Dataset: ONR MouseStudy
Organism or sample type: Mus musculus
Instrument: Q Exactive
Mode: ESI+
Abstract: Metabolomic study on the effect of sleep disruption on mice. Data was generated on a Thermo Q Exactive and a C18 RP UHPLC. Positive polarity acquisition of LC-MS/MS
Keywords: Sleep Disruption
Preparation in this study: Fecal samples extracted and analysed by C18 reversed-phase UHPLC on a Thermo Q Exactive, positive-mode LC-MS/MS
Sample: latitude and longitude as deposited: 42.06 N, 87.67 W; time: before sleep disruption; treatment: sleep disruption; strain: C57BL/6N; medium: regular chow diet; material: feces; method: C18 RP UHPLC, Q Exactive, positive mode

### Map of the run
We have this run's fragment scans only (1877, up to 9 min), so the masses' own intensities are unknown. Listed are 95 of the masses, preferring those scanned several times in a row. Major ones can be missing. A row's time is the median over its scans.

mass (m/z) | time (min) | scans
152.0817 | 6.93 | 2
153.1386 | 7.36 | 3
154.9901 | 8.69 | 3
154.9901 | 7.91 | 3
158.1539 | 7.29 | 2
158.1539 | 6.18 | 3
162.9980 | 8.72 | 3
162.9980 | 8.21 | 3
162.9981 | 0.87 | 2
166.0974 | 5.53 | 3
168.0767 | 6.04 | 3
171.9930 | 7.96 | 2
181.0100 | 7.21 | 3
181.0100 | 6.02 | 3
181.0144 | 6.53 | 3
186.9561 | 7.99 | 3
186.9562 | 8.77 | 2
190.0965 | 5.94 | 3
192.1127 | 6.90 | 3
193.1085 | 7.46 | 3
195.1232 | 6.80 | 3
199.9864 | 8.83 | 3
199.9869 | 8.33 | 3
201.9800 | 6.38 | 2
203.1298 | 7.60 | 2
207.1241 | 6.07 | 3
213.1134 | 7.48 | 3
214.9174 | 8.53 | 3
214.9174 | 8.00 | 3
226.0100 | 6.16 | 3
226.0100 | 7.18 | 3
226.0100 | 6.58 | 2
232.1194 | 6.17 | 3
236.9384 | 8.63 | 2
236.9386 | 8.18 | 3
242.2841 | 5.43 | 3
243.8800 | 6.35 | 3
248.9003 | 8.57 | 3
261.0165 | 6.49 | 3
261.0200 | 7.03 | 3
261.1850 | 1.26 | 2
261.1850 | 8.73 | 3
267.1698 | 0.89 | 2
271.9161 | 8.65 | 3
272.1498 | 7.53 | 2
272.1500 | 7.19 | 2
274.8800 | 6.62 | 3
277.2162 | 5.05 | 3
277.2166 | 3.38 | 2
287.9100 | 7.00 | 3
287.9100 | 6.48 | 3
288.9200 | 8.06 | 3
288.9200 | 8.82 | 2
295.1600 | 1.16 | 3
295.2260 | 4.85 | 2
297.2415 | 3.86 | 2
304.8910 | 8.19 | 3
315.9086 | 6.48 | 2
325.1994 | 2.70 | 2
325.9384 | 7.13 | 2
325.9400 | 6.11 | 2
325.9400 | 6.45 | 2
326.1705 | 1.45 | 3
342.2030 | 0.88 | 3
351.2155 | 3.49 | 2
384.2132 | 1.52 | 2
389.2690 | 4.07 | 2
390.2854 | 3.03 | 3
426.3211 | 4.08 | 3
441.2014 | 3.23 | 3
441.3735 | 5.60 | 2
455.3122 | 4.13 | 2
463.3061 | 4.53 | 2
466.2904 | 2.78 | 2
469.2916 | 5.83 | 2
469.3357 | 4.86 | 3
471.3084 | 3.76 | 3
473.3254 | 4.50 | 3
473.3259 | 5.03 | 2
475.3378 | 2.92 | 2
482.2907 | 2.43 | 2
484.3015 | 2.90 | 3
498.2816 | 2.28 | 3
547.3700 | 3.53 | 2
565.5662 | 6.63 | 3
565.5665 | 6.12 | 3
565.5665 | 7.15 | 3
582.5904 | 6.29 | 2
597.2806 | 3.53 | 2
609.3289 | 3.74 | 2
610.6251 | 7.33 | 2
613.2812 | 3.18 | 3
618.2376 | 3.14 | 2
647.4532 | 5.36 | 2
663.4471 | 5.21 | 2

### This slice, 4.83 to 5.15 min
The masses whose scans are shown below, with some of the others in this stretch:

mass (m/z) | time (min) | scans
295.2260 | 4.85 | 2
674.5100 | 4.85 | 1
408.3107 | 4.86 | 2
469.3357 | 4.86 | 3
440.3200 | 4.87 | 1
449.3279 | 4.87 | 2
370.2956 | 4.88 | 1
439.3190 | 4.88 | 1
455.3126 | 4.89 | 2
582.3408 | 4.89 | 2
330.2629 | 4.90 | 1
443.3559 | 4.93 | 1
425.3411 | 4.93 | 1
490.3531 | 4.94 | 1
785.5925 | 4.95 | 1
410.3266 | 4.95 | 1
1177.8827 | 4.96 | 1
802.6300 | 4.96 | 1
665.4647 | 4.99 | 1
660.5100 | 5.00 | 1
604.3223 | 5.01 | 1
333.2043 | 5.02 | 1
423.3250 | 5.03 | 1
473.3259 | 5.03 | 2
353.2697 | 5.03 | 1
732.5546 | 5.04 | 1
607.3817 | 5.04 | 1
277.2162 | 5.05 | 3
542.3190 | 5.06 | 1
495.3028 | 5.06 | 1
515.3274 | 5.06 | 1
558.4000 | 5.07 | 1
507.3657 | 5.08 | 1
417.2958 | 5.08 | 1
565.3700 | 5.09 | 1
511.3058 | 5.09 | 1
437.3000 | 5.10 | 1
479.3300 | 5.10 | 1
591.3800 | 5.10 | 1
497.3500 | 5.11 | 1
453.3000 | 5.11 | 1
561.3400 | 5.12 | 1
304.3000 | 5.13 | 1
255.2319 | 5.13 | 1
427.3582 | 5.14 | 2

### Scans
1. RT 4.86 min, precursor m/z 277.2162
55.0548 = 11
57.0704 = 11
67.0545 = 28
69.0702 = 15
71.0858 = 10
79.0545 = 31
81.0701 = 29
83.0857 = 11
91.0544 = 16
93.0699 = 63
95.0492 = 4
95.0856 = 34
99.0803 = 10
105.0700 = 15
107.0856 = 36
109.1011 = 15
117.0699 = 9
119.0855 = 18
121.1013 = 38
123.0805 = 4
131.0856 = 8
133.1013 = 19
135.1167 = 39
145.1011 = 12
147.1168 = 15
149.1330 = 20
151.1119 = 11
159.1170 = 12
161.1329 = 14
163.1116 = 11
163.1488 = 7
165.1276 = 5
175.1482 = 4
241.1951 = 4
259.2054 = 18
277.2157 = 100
Composition C18H29O2+; not identified further. Estimated probability 1.00.

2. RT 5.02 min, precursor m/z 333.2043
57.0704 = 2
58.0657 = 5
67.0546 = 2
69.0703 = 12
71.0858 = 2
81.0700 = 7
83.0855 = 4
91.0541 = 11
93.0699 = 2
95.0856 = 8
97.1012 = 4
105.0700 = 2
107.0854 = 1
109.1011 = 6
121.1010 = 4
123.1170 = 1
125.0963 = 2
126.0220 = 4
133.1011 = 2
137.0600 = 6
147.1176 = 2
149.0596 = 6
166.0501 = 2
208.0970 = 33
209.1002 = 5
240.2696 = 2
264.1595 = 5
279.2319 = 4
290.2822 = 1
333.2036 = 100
Tentative composition C18H30NaO4+. Estimated probability 0.59.

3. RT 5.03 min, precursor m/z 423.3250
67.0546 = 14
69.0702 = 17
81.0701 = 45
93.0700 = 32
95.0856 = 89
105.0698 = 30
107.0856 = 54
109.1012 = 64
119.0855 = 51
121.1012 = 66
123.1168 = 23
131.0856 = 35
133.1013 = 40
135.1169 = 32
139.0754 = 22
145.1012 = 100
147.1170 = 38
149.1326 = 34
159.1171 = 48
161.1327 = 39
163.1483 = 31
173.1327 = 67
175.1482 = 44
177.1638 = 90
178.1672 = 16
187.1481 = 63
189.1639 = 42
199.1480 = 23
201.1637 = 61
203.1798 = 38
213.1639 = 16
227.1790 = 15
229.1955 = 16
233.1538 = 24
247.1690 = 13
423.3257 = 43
Composition C29H43O2+; not identified further. Estimated probability 1.00.

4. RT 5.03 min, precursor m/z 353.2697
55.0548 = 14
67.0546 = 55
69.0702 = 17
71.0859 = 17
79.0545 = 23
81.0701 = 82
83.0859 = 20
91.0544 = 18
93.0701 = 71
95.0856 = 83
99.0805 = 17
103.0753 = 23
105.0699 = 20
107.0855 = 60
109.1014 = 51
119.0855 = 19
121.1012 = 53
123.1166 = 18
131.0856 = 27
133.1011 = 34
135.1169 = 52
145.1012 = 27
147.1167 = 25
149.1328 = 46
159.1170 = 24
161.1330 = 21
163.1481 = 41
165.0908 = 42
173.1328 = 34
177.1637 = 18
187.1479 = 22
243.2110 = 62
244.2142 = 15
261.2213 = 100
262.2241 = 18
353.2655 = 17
A weak lead: MG 18:3, C21H36O4, [M+H]+. Estimated probability 0.57.

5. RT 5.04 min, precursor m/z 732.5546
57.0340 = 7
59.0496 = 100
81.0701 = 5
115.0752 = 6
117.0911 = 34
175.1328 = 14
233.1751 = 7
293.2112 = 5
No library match. Formula candidates: C40H79NO8P+, score 0.71. Top candidate: [M+H]+ of C40H78NO8P. Small ions: 81.0701 C6H9+, 59.0496 C3H7O+, 57.0340 C3H5O+.

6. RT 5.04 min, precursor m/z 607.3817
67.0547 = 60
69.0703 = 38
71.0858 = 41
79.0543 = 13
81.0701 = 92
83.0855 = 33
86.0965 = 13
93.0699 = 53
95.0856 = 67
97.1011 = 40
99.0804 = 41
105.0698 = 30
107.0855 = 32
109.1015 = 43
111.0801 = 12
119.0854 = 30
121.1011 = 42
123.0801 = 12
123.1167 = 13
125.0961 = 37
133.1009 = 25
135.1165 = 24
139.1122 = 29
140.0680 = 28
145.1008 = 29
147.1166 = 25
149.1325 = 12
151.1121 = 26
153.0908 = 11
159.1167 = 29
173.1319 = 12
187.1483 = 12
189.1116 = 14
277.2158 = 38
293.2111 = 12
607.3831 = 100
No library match. No formula scored well. Small ions: 109.1015 C8H13+, 95.0856 C7H11+, 93.0699 C7H9+, 81.0701 C6H9+, 67.0547 C5H7+.

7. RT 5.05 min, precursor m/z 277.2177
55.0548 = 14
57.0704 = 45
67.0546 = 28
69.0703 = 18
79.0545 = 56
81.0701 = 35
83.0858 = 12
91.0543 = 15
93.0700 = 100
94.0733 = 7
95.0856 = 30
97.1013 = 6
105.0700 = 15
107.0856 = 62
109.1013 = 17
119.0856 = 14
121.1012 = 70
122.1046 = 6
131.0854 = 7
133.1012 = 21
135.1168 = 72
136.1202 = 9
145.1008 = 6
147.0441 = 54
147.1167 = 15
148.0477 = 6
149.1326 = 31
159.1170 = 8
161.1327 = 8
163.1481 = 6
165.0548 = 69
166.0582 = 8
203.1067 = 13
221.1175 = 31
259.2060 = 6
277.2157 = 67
Composition C18H29O2+; not identified further. Estimated probability 1.00.

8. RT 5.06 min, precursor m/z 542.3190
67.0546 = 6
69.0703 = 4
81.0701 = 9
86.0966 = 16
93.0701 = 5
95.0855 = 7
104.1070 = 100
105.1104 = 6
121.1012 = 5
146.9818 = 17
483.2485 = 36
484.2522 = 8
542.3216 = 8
C26H50NNaO7P+; most likely C26H50NO7P as [M+Na]+. No structure assigned. Estimated probability 0.93.

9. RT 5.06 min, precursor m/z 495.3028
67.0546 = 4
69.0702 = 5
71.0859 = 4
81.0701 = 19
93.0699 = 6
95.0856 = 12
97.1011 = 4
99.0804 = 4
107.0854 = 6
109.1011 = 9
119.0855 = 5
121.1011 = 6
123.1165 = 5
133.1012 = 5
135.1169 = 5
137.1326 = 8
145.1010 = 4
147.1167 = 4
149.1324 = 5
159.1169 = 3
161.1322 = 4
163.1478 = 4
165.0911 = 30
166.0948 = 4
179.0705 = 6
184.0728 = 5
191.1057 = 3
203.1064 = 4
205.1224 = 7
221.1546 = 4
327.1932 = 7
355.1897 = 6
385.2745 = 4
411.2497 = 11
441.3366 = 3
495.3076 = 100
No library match. No formula scored well. Small ions: 137.1326 C10H17+, 109.1011 C8H13+, 95.0856 C7H11+, 93.0699 C7H9+, 81.0701 C6H9+.

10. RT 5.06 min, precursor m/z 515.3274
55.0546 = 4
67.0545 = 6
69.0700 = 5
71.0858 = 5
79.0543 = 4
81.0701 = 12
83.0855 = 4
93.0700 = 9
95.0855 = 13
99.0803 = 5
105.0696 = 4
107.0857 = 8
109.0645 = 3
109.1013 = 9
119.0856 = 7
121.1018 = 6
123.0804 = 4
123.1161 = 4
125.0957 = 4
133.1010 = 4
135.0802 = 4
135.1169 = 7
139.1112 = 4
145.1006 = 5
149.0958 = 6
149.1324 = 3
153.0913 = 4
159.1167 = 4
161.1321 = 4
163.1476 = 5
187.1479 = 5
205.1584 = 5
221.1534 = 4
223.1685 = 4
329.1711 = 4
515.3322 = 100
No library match. Formula candidates: C31H48O4P+, score 0.20. Small ions: 109.1013 C8H13+, 107.0857 C8H11+, 95.0855 C7H11+, 93.0700 C7H9+, 81.0701 C6H9+.

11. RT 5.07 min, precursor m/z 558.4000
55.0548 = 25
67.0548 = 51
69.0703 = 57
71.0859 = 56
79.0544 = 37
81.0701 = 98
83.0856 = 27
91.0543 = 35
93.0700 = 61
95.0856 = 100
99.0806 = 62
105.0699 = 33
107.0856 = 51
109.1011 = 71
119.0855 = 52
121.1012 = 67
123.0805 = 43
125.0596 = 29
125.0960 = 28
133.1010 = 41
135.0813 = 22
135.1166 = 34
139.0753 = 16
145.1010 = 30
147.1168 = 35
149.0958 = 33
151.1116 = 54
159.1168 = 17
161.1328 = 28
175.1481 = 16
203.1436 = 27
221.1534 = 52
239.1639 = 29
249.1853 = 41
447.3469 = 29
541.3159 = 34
Tentative composition C30H56NO8+. Another ion of the same compound would help confirm this. Estimated probability 0.57.

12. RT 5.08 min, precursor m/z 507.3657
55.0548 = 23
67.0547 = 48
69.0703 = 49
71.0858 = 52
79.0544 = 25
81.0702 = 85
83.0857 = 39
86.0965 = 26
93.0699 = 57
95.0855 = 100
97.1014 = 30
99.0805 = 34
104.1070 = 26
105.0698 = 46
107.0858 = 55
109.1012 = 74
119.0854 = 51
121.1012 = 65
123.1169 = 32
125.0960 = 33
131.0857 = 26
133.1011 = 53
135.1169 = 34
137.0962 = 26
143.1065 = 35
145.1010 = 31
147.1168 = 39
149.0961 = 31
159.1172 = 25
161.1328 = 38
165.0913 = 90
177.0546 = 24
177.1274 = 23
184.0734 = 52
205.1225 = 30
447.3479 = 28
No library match. No formula scored well. Small ions: 109.1012 C8H13+, 107.0858 C8H11+, 95.0855 C7H11+, 93.0699 C7H9+, 81.0702 C6H9+.

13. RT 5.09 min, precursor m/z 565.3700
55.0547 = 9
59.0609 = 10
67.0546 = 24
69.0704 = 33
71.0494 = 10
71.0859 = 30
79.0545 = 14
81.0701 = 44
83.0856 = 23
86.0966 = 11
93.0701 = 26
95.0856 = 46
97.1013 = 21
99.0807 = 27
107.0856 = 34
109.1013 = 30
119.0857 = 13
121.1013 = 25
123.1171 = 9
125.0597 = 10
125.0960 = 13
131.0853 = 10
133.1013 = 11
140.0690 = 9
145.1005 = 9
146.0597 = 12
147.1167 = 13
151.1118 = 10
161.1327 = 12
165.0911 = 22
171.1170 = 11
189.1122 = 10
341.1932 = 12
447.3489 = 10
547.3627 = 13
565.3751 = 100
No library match. Formula candidates: C27H53N2O10+, score 0.25. Small ions: 109.1013 C8H13+, 107.0856 C8H11+, 95.0856 C7H11+, 81.0701 C6H9+, 69.0704 C5H9+.

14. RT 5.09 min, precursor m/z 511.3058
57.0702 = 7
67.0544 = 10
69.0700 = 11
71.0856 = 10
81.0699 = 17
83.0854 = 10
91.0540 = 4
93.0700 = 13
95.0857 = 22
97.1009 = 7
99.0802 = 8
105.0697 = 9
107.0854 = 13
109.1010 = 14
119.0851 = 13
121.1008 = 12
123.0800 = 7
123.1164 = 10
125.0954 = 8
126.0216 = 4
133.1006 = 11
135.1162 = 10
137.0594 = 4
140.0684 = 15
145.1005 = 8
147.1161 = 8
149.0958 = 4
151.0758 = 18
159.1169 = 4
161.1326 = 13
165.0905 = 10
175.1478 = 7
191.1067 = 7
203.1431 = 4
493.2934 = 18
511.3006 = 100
Tentative composition C29H44NaO6+. Another ion of the same compound would help confirm this. Estimated probability 0.74.

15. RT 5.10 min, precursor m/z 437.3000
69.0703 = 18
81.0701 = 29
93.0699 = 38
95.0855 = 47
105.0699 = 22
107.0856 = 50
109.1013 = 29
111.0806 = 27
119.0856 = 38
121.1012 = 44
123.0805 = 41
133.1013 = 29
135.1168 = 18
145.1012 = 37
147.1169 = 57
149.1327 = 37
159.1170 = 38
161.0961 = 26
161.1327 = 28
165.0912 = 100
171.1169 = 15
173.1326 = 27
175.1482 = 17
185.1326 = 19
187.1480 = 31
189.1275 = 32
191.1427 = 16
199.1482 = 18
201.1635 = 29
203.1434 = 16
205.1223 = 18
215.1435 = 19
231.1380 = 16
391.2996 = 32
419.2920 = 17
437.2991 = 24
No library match. Formula candidates: C24H41N2O5+, score 0.67; C22H46O6P+, score 0.29. Top candidate: [M+H]+ of C24H40N2O5. Small ions: 159.1170 C12H15+, 147.1169 C11H15+, 107.0856 C8H11+, 95.0855 C7H11+, 93.0699 C7H9+.

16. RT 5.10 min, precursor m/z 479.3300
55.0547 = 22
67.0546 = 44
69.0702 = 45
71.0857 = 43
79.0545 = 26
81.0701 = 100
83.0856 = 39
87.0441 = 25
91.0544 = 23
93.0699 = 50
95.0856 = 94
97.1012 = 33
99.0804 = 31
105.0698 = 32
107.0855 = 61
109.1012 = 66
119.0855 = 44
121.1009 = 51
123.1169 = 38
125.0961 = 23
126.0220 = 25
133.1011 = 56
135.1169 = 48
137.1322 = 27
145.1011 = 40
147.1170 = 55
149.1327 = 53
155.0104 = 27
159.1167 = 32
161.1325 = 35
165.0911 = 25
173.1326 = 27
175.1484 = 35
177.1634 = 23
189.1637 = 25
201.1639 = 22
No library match. Formula candidates: C27H47N2O3S+, score 0.31; C35H43O+, score 0.27. Small ions: 133.1011 C10H13+, 109.1012 C8H13+, 107.0855 C8H11+, 95.0856 C7H11+, 81.0701 C6H9+.

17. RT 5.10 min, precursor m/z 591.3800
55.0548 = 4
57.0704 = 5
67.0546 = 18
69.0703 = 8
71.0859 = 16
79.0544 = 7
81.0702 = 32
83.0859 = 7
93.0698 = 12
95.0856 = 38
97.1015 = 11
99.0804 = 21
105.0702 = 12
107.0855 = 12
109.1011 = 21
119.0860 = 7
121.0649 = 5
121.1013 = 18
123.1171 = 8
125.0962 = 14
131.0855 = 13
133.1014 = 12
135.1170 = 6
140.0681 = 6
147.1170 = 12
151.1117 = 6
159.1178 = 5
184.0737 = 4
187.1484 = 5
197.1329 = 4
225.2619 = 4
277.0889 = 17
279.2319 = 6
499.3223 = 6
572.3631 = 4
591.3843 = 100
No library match. No formula scored well. Small ions: 109.1011 C8H13+, 95.0856 C7H11+, 81.0702 C6H9+, 71.0859 C5H11+, 67.0546 C5H7+.

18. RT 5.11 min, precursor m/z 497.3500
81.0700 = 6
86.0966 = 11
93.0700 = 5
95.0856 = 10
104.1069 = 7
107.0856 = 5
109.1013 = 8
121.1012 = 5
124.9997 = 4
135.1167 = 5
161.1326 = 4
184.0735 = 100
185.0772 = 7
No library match. No formula scored well. Small ions: 109.1013 C8H13+, 104.1069 C5H14NO+, 95.0856 C7H11+, 86.0966 C5H12N+, 81.0700 C6H9+.

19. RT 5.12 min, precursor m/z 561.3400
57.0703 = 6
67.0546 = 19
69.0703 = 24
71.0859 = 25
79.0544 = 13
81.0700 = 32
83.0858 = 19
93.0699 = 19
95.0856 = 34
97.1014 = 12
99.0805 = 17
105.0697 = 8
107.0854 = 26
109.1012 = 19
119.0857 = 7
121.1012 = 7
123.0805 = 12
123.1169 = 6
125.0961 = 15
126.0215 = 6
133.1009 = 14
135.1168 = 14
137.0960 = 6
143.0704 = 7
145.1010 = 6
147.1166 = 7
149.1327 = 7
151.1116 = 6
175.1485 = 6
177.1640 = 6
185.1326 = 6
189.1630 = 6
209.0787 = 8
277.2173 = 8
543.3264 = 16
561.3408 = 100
Composition C32H49O8+; not identified further. A better scan would help confirm this. Estimated probability 0.91.

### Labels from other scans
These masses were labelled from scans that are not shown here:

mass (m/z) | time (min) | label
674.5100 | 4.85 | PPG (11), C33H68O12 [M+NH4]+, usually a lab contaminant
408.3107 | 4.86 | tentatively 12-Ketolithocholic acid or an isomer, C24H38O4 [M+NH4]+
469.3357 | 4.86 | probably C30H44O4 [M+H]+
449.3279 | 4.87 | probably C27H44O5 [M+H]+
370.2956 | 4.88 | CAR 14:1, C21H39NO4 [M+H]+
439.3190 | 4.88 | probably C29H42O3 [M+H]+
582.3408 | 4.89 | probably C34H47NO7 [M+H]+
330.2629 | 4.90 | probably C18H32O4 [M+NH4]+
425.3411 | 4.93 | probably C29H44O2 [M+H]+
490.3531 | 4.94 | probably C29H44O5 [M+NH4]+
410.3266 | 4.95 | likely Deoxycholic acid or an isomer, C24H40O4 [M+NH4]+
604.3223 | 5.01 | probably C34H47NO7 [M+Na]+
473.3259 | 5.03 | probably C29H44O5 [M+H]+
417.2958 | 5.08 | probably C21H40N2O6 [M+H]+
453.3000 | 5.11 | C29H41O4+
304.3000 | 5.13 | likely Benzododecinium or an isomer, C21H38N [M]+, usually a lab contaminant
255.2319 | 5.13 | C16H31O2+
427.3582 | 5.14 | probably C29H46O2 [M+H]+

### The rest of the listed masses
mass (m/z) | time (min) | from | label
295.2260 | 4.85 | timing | probably [M+H-H2O]+ of the molecule that gives 330.2629 (C18H32O4)
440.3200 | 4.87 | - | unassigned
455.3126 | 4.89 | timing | probably [M+H-H2O]+ of the molecule that gives 490.3531 (C29H44O5)
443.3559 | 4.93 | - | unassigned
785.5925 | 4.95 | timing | probably [2M+H]+ of the molecule that gives 410.3266 (likely Deoxycholic acid or an isomer)
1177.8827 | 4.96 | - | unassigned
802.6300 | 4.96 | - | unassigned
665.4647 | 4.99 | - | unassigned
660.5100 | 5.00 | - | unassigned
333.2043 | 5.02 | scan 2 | tentatively C18H30NaO4+
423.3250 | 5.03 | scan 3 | C29H43O2+
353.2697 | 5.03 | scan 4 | tentatively MG 18:3, C21H36O4 [M+H]+
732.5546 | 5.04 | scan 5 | unassigned
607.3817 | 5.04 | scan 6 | unassigned
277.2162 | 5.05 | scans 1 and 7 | C18H29O2+
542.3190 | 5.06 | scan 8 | probably C26H50NO7P [M+Na]+
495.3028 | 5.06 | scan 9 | unassigned
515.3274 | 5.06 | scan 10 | unassigned
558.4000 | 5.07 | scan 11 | tentatively C30H56NO8+
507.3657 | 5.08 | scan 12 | unassigned
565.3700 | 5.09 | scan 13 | unassigned
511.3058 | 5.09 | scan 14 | tentatively C29H44NaO6+
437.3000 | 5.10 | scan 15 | unassigned
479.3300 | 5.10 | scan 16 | unassigned
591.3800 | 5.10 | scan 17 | unassigned
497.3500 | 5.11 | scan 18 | unassigned
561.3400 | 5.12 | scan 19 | probably C32H49O8+

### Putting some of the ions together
- At 4.90 min, 2 masses probably come from one molecule, C18H32O4: 330.2629 [M+NH4]+ and 295.2260 [M+H-H2O]+.
- At 4.94 min, 2 masses probably come from one molecule, C29H44O5: 490.3531 [M+NH4]+ and 455.3126 [M+H-H2O]+.
- At 4.95 min, 2 masses probably come from one molecule, likely Deoxycholic acid or an isomer (C24H40O4): 410.3266 [M+NH4]+ and 785.5925 [2M+H]+.